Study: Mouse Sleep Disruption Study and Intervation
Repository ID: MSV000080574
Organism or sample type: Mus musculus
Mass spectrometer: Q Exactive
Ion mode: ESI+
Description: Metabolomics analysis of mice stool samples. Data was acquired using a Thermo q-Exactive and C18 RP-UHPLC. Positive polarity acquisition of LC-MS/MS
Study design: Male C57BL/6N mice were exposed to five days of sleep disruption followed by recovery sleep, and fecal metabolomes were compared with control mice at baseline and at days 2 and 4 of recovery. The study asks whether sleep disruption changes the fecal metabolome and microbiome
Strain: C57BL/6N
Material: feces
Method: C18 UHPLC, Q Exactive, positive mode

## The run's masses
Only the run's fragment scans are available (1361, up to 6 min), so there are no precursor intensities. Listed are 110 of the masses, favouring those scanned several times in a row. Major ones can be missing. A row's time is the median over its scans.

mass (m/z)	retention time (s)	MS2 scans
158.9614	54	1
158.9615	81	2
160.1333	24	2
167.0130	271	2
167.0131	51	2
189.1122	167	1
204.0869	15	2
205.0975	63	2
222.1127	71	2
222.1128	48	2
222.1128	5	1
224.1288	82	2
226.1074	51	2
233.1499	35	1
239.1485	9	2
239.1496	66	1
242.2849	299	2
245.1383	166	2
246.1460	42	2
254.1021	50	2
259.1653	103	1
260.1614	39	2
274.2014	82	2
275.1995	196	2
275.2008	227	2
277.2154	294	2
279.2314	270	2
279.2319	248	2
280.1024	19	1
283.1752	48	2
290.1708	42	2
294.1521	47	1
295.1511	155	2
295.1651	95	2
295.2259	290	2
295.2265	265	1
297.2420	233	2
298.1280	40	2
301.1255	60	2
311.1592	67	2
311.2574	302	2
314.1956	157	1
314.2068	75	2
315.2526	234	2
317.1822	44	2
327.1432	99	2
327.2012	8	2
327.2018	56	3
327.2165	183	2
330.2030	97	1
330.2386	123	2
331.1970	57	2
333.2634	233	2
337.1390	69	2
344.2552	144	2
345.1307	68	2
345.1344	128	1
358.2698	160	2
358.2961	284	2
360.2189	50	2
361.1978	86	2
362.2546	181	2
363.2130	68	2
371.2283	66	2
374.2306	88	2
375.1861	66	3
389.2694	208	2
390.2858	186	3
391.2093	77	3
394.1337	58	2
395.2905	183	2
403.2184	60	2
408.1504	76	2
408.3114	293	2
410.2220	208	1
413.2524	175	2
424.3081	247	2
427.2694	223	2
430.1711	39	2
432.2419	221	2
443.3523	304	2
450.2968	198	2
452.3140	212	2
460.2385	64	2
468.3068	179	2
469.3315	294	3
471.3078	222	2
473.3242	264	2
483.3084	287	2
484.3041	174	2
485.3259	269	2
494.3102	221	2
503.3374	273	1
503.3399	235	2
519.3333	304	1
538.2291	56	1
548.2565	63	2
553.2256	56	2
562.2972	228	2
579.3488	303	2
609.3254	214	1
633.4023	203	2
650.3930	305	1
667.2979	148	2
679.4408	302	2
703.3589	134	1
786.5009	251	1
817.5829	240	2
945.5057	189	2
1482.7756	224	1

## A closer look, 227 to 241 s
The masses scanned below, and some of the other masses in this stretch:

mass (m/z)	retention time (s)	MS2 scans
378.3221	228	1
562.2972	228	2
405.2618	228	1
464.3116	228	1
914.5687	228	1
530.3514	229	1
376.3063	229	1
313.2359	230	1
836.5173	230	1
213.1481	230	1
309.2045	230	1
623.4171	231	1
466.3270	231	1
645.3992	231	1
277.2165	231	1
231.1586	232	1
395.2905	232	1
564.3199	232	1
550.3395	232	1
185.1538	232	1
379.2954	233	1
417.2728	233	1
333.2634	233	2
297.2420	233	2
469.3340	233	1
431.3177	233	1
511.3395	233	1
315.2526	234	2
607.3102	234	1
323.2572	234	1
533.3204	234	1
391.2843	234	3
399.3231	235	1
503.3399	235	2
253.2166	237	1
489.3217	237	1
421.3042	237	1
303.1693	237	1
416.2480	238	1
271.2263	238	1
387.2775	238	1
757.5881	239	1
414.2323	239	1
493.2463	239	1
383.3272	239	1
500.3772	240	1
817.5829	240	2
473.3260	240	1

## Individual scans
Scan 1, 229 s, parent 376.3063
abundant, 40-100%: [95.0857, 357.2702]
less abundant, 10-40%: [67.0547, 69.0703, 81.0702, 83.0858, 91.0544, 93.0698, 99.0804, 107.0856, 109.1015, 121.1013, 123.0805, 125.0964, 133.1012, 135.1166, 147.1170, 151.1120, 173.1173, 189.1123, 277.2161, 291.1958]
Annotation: Small ions: 147.1170 C11H15+, 135.1166 C10H15+, 133.1012 C10H13+, 121.1013 C9H13+, 109.1015 C8H13+, 107.0856 C8H11+, 95.0857 C7H11+, 93.0698 C7H9+, 91.0544 C7H7+, 83.0858 C6H11+, 81.0702 C6H9+, 69.0703 C5H9+, 67.0547 C5H7+. Often a marker: 91.0544 (benzyl or tropylium); isomers are possible.

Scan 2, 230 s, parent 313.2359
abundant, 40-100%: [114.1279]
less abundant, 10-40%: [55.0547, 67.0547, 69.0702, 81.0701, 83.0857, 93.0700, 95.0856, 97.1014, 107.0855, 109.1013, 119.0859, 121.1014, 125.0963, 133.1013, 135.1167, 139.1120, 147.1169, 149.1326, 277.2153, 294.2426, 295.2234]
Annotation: Likely formula C18H32O4 ([M+H]+, ion C18H33O4+). Confidence 0.74.
Peak assignments: m/z 277.2153 C18H29O2+ loss of 2 H2O | m/z 149.1326 C11H17+ | m/z 147.1169 C11H15+ | m/z 139.1120 C9H15O+ | m/z 135.1167 C10H15+ | m/z 133.1013 C10H13+ | m/z 125.0963 C8H13O+ | m/z 121.1014 C9H13+ | m/z 119.0859 C9H11+ | m/z 109.1013 C8H13+ | m/z 107.0855 C8H11+ | m/z 97.1014 C7H13+ | m/z 95.0856 C7H11+ | m/z 93.0700 C7H9+ | m/z 83.0857 C6H11+ | m/z 81.0701 C6H9+ | m/z 69.0702 C5H9+ | m/z 67.0547 C5H7+ | m/z 55.0547 C4H7+

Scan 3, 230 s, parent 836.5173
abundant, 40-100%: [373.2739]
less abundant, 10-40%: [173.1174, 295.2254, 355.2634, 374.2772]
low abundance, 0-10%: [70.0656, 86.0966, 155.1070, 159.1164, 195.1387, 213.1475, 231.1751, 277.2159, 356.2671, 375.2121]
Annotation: Small ions: 86.0966 C5H12N+, 70.0656 C4H8N+.

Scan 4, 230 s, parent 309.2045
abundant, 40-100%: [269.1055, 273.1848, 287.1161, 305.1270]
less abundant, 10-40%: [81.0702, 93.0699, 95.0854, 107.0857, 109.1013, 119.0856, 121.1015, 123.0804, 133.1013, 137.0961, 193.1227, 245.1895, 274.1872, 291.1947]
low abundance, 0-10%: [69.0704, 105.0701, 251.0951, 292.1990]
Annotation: Composition C18H29O4+; not identified further. A better scan would help confirm this. Confidence 0.92.
Peak assignments: m/z 291.1947 C18H27O3+ loss of H2O | m/z 273.1848 C18H25O2+ loss of 2 H2O | m/z 245.1895 C17H25O+ loss of CH2O2 + H2O | m/z 193.1227 C12H17O2+ | m/z 137.0961 C9H13O+ | m/z 133.1013 C10H13+ | m/z 123.0804 C8H11O+ | m/z 121.1015 C9H13+ | m/z 119.0856 C9H11+ | m/z 109.1013 C8H13+ | m/z 107.0857 C8H11+ | m/z 105.0701 C8H9+ | m/z 95.0854 C7H11+ | m/z 93.0699 C7H9+ | m/z 81.0702 C6H9+ | m/z 69.0704 C5H9+

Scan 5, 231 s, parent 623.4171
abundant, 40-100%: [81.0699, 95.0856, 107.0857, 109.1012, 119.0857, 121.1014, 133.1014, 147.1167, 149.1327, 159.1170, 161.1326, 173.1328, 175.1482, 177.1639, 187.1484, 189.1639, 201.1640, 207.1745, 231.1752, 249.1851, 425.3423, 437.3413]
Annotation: Small ions: 173.1328 C13H17+, 161.1326 C12H17+, 159.1170 C12H15+, 149.1327 C11H17+, 147.1167 C11H15+, 133.1014 C10H13+, 121.1014 C9H13+, 119.0857 C9H11+, 109.1012 C8H13+, 107.0857 C8H11+, 95.0856 C7H11+, 81.0699 C6H9+.

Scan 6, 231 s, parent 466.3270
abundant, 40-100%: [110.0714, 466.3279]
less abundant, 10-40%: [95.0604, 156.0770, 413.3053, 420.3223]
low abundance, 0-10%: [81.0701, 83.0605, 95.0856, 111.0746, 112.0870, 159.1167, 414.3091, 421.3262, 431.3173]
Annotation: Best ion formula, uncertain: C25H44N3O5+. Confidence 0.53.
Peak assignments: m/z 466.3279 C25H44N3O5+ precursor | m/z 420.3223 C24H42N3O3+ loss of CH2O2 | m/z 413.3053 C25H39N3O2+• | m/z 159.1167 C12H15+ | m/z 156.0770 C6H10N3O2+ | m/z 112.0870 C5H10N3+ | m/z 110.0714 C5H8N3+ | m/z 95.0856 C7H11+ | m/z 95.0604 C5H7N2+ | m/z 83.0605 C4H7N2+ | m/z 81.0701 C6H9+
Structure candidates for C25H43N3O5 [M+H]+, most likely first: O=C(O)CCCCCCCCCCCCCCCCCC(=O)NC(Cc1cnc[nH]1)C(=O)O (in silico), p=0.10 | not listed, p=0.90

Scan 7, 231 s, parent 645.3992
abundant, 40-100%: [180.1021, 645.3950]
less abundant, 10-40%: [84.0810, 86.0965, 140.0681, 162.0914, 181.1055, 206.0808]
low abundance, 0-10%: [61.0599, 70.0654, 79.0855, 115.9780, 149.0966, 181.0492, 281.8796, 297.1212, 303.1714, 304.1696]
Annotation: Small ions: 149.0966 C10H13O+, 86.0965 C5H12N+, 84.0810 C5H10N+, 70.0654 C4H8N+. Often a marker: 86.0965 (leucine or isoleucine immonium); isomers are possible.

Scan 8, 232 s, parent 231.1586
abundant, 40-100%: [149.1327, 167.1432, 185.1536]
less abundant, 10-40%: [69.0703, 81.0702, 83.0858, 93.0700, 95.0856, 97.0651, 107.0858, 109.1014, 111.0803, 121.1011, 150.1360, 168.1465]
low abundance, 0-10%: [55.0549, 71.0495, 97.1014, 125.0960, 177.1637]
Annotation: Likely formula C12H22O4 ([M+H]+, ion C12H23O4+). Confidence 1.00.
Peak assignments: m/z 185.1536 C11H21O2+ loss of CH2O2 | m/z 167.1432 C11H19O+ loss of CH2O2 + H2O | m/z 149.1327 C11H17+ | m/z 125.0960 C8H13O+ | m/z 121.1011 C9H13+ | m/z 111.0803 C7H11O+ | m/z 109.1014 C8H13+ | m/z 107.0858 C8H11+ | m/z 97.1014 C7H13+ | m/z 97.0651 C6H9O+ | m/z 95.0856 C7H11+ | m/z 93.0700 C7H9+ | m/z 83.0858 C6H11+ | m/z 81.0702 C6H9+ | m/z 71.0495 C4H7O+ | m/z 69.0703 C5H9+ | m/z 55.0549 C4H7+
Structure candidates for C12H22O4 [M+H]+, most likely first: Dodecanedioic acid, O=C(O)CCCCCCCCCCC(=O)O, p=0.40 | not listed, p=0.60

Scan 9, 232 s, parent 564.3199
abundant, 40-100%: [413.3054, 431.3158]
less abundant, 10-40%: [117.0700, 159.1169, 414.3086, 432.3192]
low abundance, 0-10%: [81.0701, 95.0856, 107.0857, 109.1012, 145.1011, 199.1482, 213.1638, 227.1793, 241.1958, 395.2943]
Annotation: Likely formula C27H46O9S ([M+NH4]+, ion C27H50NO9S+).

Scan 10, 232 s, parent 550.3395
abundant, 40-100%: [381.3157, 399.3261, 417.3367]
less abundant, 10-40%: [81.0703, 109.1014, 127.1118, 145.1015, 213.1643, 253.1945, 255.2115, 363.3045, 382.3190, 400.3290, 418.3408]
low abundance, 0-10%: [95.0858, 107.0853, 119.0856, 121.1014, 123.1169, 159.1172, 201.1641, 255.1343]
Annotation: Likely formula C27H48O8S ([M+NH4]+, ion C27H52NO8S+).

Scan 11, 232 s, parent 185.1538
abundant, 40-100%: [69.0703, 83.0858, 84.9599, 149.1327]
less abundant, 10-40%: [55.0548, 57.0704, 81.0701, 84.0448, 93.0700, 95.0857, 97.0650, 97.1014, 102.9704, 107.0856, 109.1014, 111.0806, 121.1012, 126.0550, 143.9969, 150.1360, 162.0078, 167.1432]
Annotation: Composition C11H21O2+; not identified further. Confidence 1.00.
Peak assignments: m/z 167.1432 C11H19O+ loss of H2O | m/z 149.1327 C11H17+ loss of 2 H2O | m/z 121.1012 C9H13+ | m/z 111.0806 C7H11O+ loss of C4H10O | m/z 109.1014 C8H13+ loss of C3H8O2 | m/z 107.0856 C8H11+ | m/z 97.1014 C7H13+ loss of C4H8O2 | m/z 97.0650 C6H9O+ loss of C5H12O | m/z 95.0857 C7H11+ loss of C4H10O2 | m/z 93.0700 C7H9+ | m/z 83.0858 C6H11+ | m/z 81.0701 C6H9+ | m/z 69.0703 C5H9+ | m/z 57.0704 C4H9+ | m/z 55.0548 C4H7+

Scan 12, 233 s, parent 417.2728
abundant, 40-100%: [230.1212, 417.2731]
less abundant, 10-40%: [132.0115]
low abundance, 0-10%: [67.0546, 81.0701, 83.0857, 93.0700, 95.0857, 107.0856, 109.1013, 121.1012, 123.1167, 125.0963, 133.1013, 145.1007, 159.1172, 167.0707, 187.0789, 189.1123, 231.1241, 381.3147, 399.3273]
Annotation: Composition C22H38N2NaO4+; not identified further. Another ion of the same compound would help confirm this.

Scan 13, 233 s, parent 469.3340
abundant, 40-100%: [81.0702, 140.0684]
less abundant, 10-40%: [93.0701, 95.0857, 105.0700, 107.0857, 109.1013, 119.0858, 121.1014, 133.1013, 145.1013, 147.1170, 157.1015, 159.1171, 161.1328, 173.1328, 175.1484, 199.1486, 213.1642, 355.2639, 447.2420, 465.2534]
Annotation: Best ion formula, uncertain: C30H45O4+. A better scan would help confirm this. Confidence 0.90.
Peak assignments: m/z 355.2639 C24H35O2+ | m/z 213.1642 C16H21+ | m/z 199.1486 C15H19+ | m/z 175.1484 C13H19+ | m/z 173.1328 C13H17+ | m/z 161.1328 C12H17+ | m/z 159.1171 C12H15+ | m/z 157.1015 C12H13+ | m/z 147.1170 C11H15+ | m/z 145.1013 C11H13+ | m/z 133.1013 C10H13+ | m/z 121.1014 C9H13+ | m/z 119.0858 C9H11+ | m/z 109.1013 C8H13+ | m/z 107.0857 C8H11+ | m/z 105.0700 C8H9+ | m/z 95.0857 C7H11+ | m/z 93.0701 C7H9+ | m/z 81.0702 C6H9+

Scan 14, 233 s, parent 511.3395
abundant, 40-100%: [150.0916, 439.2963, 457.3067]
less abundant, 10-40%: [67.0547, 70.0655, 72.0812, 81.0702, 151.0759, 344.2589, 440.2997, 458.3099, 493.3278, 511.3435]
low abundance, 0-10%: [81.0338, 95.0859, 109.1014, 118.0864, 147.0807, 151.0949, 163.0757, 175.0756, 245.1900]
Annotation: Best ion formula, uncertain: C27H47N2O7+. A better scan would help confirm this. Confidence 0.77.
Peak assignments: m/z 511.3435 C27H47N2O7+ precursor | m/z 493.3278 C27H45N2O6+ loss of H2O | m/z 457.3067 C27H41N2O4+ loss of 3 H2O | m/z 439.2963 C27H39N2O3+ | m/z 344.2589 C22H34NO2+ | m/z 245.1900 C17H25O+ | m/z 175.0756 C11H11O2+ | m/z 163.0757 C10H11O2+ | m/z 151.0759 C9H11O2+ | m/z 150.0916 C9H12NO+ | m/z 147.0807 C10H11O+ | m/z 118.0864 C5H12NO2+ | m/z 109.1014 C8H13+ | m/z 95.0859 C7H11+ | m/z 81.0702 C6H9+ | m/z 81.0338 C5H5O+ | m/z 72.0812 C4H10N+ | m/z 70.0655 C4H8N+ | m/z 67.0547 C5H7+

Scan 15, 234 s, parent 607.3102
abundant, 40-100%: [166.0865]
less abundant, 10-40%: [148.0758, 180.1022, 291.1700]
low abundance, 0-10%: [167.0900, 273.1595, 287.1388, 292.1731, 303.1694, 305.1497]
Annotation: Best ion formula, uncertain: C33H43N4O7+. Confidence 0.88.
Peak assignments: m/z 305.1497 C16H21N2O4+ | m/z 303.1694 C17H23N2O3+ | m/z 291.1700 C16H23N2O3+ | m/z 287.1388 C16H19N2O3+ | m/z 273.1595 C16H21N2O2+ | m/z 180.1022 C10H14NO2+ | m/z 166.0865 C9H12NO2+ | m/z 148.0758 C9H10NO+

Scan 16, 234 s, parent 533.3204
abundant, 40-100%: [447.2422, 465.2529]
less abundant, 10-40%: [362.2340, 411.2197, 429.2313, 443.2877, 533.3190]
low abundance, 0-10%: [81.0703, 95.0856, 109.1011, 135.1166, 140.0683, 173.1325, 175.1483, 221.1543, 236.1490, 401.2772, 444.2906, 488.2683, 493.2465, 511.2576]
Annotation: Best ion formula, uncertain: C27H46N2NaO7+. Another ion of the same compound would help confirm this.

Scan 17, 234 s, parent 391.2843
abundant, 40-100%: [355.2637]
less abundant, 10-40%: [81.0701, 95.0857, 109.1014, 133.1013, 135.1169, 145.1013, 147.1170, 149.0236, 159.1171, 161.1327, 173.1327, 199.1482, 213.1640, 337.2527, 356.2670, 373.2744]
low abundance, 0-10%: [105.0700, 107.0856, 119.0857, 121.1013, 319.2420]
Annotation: Likely cholic acid, CC(CCC(=O)O)C1CCC2C3C(O)CC4CC(O)CCC4(C)C3CC(O)C12C or a close isomer (C24H40O5, [M+H-H2O]+). Confidence 0.74.
Peak assignments: m/z 373.2744 C24H37O3+ loss of H2O | m/z 355.2637 C24H35O2+ loss of 2 H2O | m/z 337.2527 C24H33O+ loss of 3 H2O | m/z 319.2420 C24H31+ | m/z 213.1640 C16H21+ | m/z 199.1482 C15H19+ | m/z 173.1327 C13H17+ | m/z 161.1327 C12H17+ | m/z 159.1171 C12H15+ | m/z 149.0236 C8H5O3+ | m/z 147.1170 C11H15+ | m/z 145.1013 C11H13+ | m/z 135.1169 C10H15+ | m/z 133.1013 C10H13+ | m/z 121.1013 C9H13+ | m/z 119.0857 C9H11+ | m/z 109.1014 C8H13+ | m/z 107.0856 C8H11+ | m/z 105.0700 C8H9+ | m/z 95.0857 C7H11+ | m/z 81.0701 C6H9+
Structure candidates, most likely first: cholic acid, CC(CCC(=O)O)C1CCC2C3C(O)CC4CC(O)CCC4(C)C3CC(O)C12C as [M+H-H2O]+, p=0.35 | CC(CCC(=O)O)C1CCC2C3CCC4CC(O)CCC4(C)C34OC4CC12C as [M+H]+, p=0.04 | 3beta-Hydroxy-11-oxo-5beta-cholan-24-oic Acid, CC(CCC(=O)O)C1CCC2C3CCC4CC(O)CCC4(C)C3C(=O)CC12C as [M+H]+, p=0.04 | CC(CCC(=O)O)C1CCC2C3C(O)CC4CC(O)CCC4(C)C3C(O)CC12C as [M+H-H2O]+, p=0.04 | 3alpha,12alpha,15alpha-Trihydroxy-5beta-cholan-24-oic Acid, CC(CCC(=O)O)C1CC(O)C2C3CCC4CC(O)CCC4(C)C3CC(O)C12C as [M+H-H2O]+, p=0.04 | not listed, p=0.49

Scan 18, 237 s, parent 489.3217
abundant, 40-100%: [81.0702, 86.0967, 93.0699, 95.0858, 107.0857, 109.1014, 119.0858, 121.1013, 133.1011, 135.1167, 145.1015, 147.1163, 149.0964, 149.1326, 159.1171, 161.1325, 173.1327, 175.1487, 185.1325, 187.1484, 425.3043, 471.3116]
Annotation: Mass differences fit H2O to 471.3116, CH2O2 + H2O to 425.3043. Small ions: 173.1327 C13H17+, 161.1325 C12H17+, 159.1171 C12H15+, 149.1326 C11H17+, 147.1163 C11H15+, 145.1015 C11H13+, 135.1167 C10H15+, 133.1011 C10H13+, 121.1013 C9H13+, 119.0858 C9H11+, 109.1014 C8H13+, 107.0857 C8H11+, 95.0858 C7H11+, 93.0699 C7H9+, 86.0967 C5H12N+, 81.0702 C6H9+. Often a marker: 86.0967 (leucine or isoleucine immonium); isomers are possible.

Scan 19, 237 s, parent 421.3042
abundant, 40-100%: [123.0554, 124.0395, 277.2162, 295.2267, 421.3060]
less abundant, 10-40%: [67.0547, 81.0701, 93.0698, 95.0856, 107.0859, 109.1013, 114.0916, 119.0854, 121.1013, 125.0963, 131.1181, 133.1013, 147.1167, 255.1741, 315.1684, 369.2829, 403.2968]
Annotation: Likely formula C22H42N2O4 ([M+Na]+, ion C22H42N2NaO4+). Another ion of the same compound would help confirm this. Confidence 0.85.
Peak assignments: m/z 421.3060 C22H42N2NaO4+ precursor | m/z 295.2267 C18H31O3+ | m/z 277.2162 C18H29O2+ | m/z 147.1167 C11H15+ | m/z 133.1013 C10H13+ | m/z 131.1181 C6H15N2O+ | m/z 125.0963 C8H13O+ | m/z 124.0395 C6H6NO2+ | m/z 123.0554 C6H7N2O+ | m/z 121.1013 C9H13+ | m/z 119.0854 C9H11+ | m/z 114.0916 C6H12NO+ | m/z 109.1013 C8H13+ | m/z 107.0859 C8H11+ | m/z 95.0856 C7H11+ | m/z 93.0698 C7H9+ | m/z 81.0701 C6H9+ | m/z 67.0547 C5H7+

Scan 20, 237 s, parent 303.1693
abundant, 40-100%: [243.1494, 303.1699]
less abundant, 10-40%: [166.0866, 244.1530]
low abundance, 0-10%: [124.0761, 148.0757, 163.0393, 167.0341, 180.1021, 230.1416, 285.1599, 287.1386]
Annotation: [M+H]+ of C17H22N2O3; a weak lead is CCC1=C(C)C(=O)NC1=Cc1[nH]c(C)c(CCC(=O)O)c1C or something close to it. Confidence 0.52.
Peak assignments: m/z 303.1699 C17H23N2O3+ precursor | m/z 287.1386 C16H19N2O3+ loss of CH4 | m/z 285.1599 C17H21N2O2+ loss of H2O | m/z 243.1494 C15H19N2O+ loss of C2H4O2 | m/z 180.1021 C10H14NO2+ | m/z 166.0866 C9H12NO2+ | m/z 163.0393 C9H7O3+ | m/z 148.0757 C9H10NO+ | m/z 124.0761 C7H10NO+
Structure candidates for C17H22N2O3 [M+H]+, most likely first: CCC1=C(C)C(=O)NC1=Cc1[nH]c(C)c(CCC(=O)O)c1C, p=0.15 | CCC1=C(CC)C(=Cc2[nH]cc(CCC(=O)O)c2C)NC1=O, p=0.05 | CCC1=C(C)C(=O)NC1=Cc1cc(C)c(CCCC(=O)O)[nH]1, p=0.04 | not listed, p=0.76

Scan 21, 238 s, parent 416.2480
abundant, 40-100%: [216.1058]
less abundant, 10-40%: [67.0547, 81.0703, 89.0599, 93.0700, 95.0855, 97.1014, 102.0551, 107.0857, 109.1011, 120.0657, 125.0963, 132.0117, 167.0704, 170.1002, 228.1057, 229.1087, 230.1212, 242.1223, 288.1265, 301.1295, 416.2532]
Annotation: Best ion formula, uncertain: C21H38NO5S+. A better scan would help confirm this. Confidence 0.62.
Peak assignments: m/z 288.1265 C13H22NO4S+ | m/z 242.1223 C12H20NO2S+ | m/z 230.1212 C11H20NO2S+ | m/z 229.1087 C11H17O5+ | m/z 228.1057 C11H18NO2S+ | m/z 216.1058 C10H18NO2S+ | m/z 170.1002 C9H16NS+ | m/z 167.0704 C9H11O3+ | m/z 132.0117 C4H6NO2S+ | m/z 125.0963 C8H13O+ | m/z 120.0657 C4H10NO3+ | m/z 109.1011 C8H13+ | m/z 107.0857 C8H11+ | m/z 102.0551 C4H8NO2+ | m/z 97.1014 C7H13+ | m/z 95.0855 C7H11+ | m/z 93.0700 C7H9+ | m/z 81.0703 C6H9+ | m/z 67.0547 C5H7+

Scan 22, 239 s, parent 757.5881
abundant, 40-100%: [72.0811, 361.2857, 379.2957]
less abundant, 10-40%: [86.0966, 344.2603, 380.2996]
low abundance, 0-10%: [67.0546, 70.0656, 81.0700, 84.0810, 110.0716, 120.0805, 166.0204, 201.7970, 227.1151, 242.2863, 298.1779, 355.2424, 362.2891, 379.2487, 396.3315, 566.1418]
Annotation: Best ion formula, uncertain: C44H77N4O6+. Confidence 0.70.
Peak assignments: m/z 379.2957 C22H39N2O3+ | m/z 361.2857 C22H37N2O2+ | m/z 355.2424 C27H31+ | m/z 344.2603 C22H34NO2+ | m/z 227.1151 C9H15N4O3+ | m/z 120.0805 C8H10N+ | m/z 110.0716 C5H8N3+ | m/z 86.0966 C5H12N+ | m/z 84.0810 C5H10N+ | m/z 81.0700 C6H9+ | m/z 72.0811 C4H10N+ | m/z 70.0656 C4H8N+ | m/z 67.0546 C5H7+

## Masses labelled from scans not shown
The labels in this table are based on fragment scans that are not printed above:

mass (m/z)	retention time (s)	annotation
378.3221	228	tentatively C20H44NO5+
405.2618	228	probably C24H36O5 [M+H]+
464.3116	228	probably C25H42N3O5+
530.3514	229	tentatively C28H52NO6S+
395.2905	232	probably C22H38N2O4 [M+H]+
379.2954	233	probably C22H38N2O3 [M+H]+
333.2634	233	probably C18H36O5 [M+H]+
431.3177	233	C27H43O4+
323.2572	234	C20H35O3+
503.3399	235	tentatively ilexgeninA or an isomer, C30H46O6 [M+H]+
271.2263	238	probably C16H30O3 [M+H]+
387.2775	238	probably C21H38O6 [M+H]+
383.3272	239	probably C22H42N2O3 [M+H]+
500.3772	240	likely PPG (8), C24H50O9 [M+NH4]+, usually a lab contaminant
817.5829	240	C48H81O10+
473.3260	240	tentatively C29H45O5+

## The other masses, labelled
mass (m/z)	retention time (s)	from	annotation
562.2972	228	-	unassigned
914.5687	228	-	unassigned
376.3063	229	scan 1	unassigned
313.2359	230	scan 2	probably C18H32O4 [M+H]+
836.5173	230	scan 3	unassigned
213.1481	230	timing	probably [M+H-H2O]+ of the molecule that gives 231.1586 (C12H22O4)
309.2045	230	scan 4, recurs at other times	probably C18H29O4+ (perhaps background, or a peak's tail)
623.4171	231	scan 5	unassigned
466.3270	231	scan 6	tentatively C25H44N3O5+
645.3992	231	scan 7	unassigned
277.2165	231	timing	probably [M+H-2H2O]+ of the molecule that gives 313.2359 (C18H32O4)
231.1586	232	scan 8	probably C12H22O4 [M+H]+
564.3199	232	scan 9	probably C27H46O9S [M+NH4]+
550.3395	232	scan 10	probably C27H48O8S [M+NH4]+
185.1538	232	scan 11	C11H21O2+
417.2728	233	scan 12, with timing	probably [M+Na]+ of the molecule that gives 395.2905 (C22H38N2O4)
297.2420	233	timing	probably [M+H-2H2O]+ of the molecule that gives 333.2634 (C18H36O5)
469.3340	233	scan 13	tentatively C30H45O4+
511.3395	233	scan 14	tentatively C27H47N2O7+
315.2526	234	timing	probably [M+H-H2O]+ of the molecule that gives 333.2634 (C18H36O5)
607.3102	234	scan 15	tentatively C33H43N4O7+
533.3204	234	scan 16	tentatively C27H46N2NaO7+
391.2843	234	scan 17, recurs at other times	likely cholic acid or an isomer, C24H40O5 [M+H-H2O]+ (perhaps background, or a peak's tail)
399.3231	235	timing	probably [M+H]+ of the molecule that gives 421.3042 (C22H42N2O4)
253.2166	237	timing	probably [M+H-H2O]+ of the molecule that gives 271.2263 (C16H30O3)
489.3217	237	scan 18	unassigned
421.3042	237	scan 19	probably C22H42N2O4 [M+Na]+
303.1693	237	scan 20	tentatively CCC1=C(C)C(=O)NC1=Cc1[nH]c(C)c(CCC(=O)O)c1C or an isomer, C17H22N2O3 [M+H]+
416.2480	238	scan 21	tentatively C21H38NO5S+
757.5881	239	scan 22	tentatively C44H77N4O6+
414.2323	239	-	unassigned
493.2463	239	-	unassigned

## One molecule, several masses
- At 230 s, 2 masses probably come from one molecule, C18H32O4: 313.2359 [M+H]+ and 277.2165 [M+H-2H2O]+.
- At 232 s, 2 masses probably come from one molecule, C12H22O4: 231.1586 [M+H]+ and 213.1481 [M+H-H2O]+.
- At 232 s, 2 masses probably come from one molecule, C22H38N2O4: 395.2905 [M+H]+ and 417.2728 [M+Na]+.
- At 233 s, 3 masses probably come from one molecule, C18H36O5: 333.2634 [M+H]+, 315.2526 [M+H-H2O]+ and 297.2420 [M+H-2H2O]+.
- At 237 s, 2 masses probably come from one molecule, C22H42N2O4: 421.3042 [M+Na]+ and 399.3231 [M+H]+.
- At 238 s, 2 masses probably come from one molecule, C16H30O3: 271.2263 [M+H]+ and 253.2166 [M+H-H2O]+.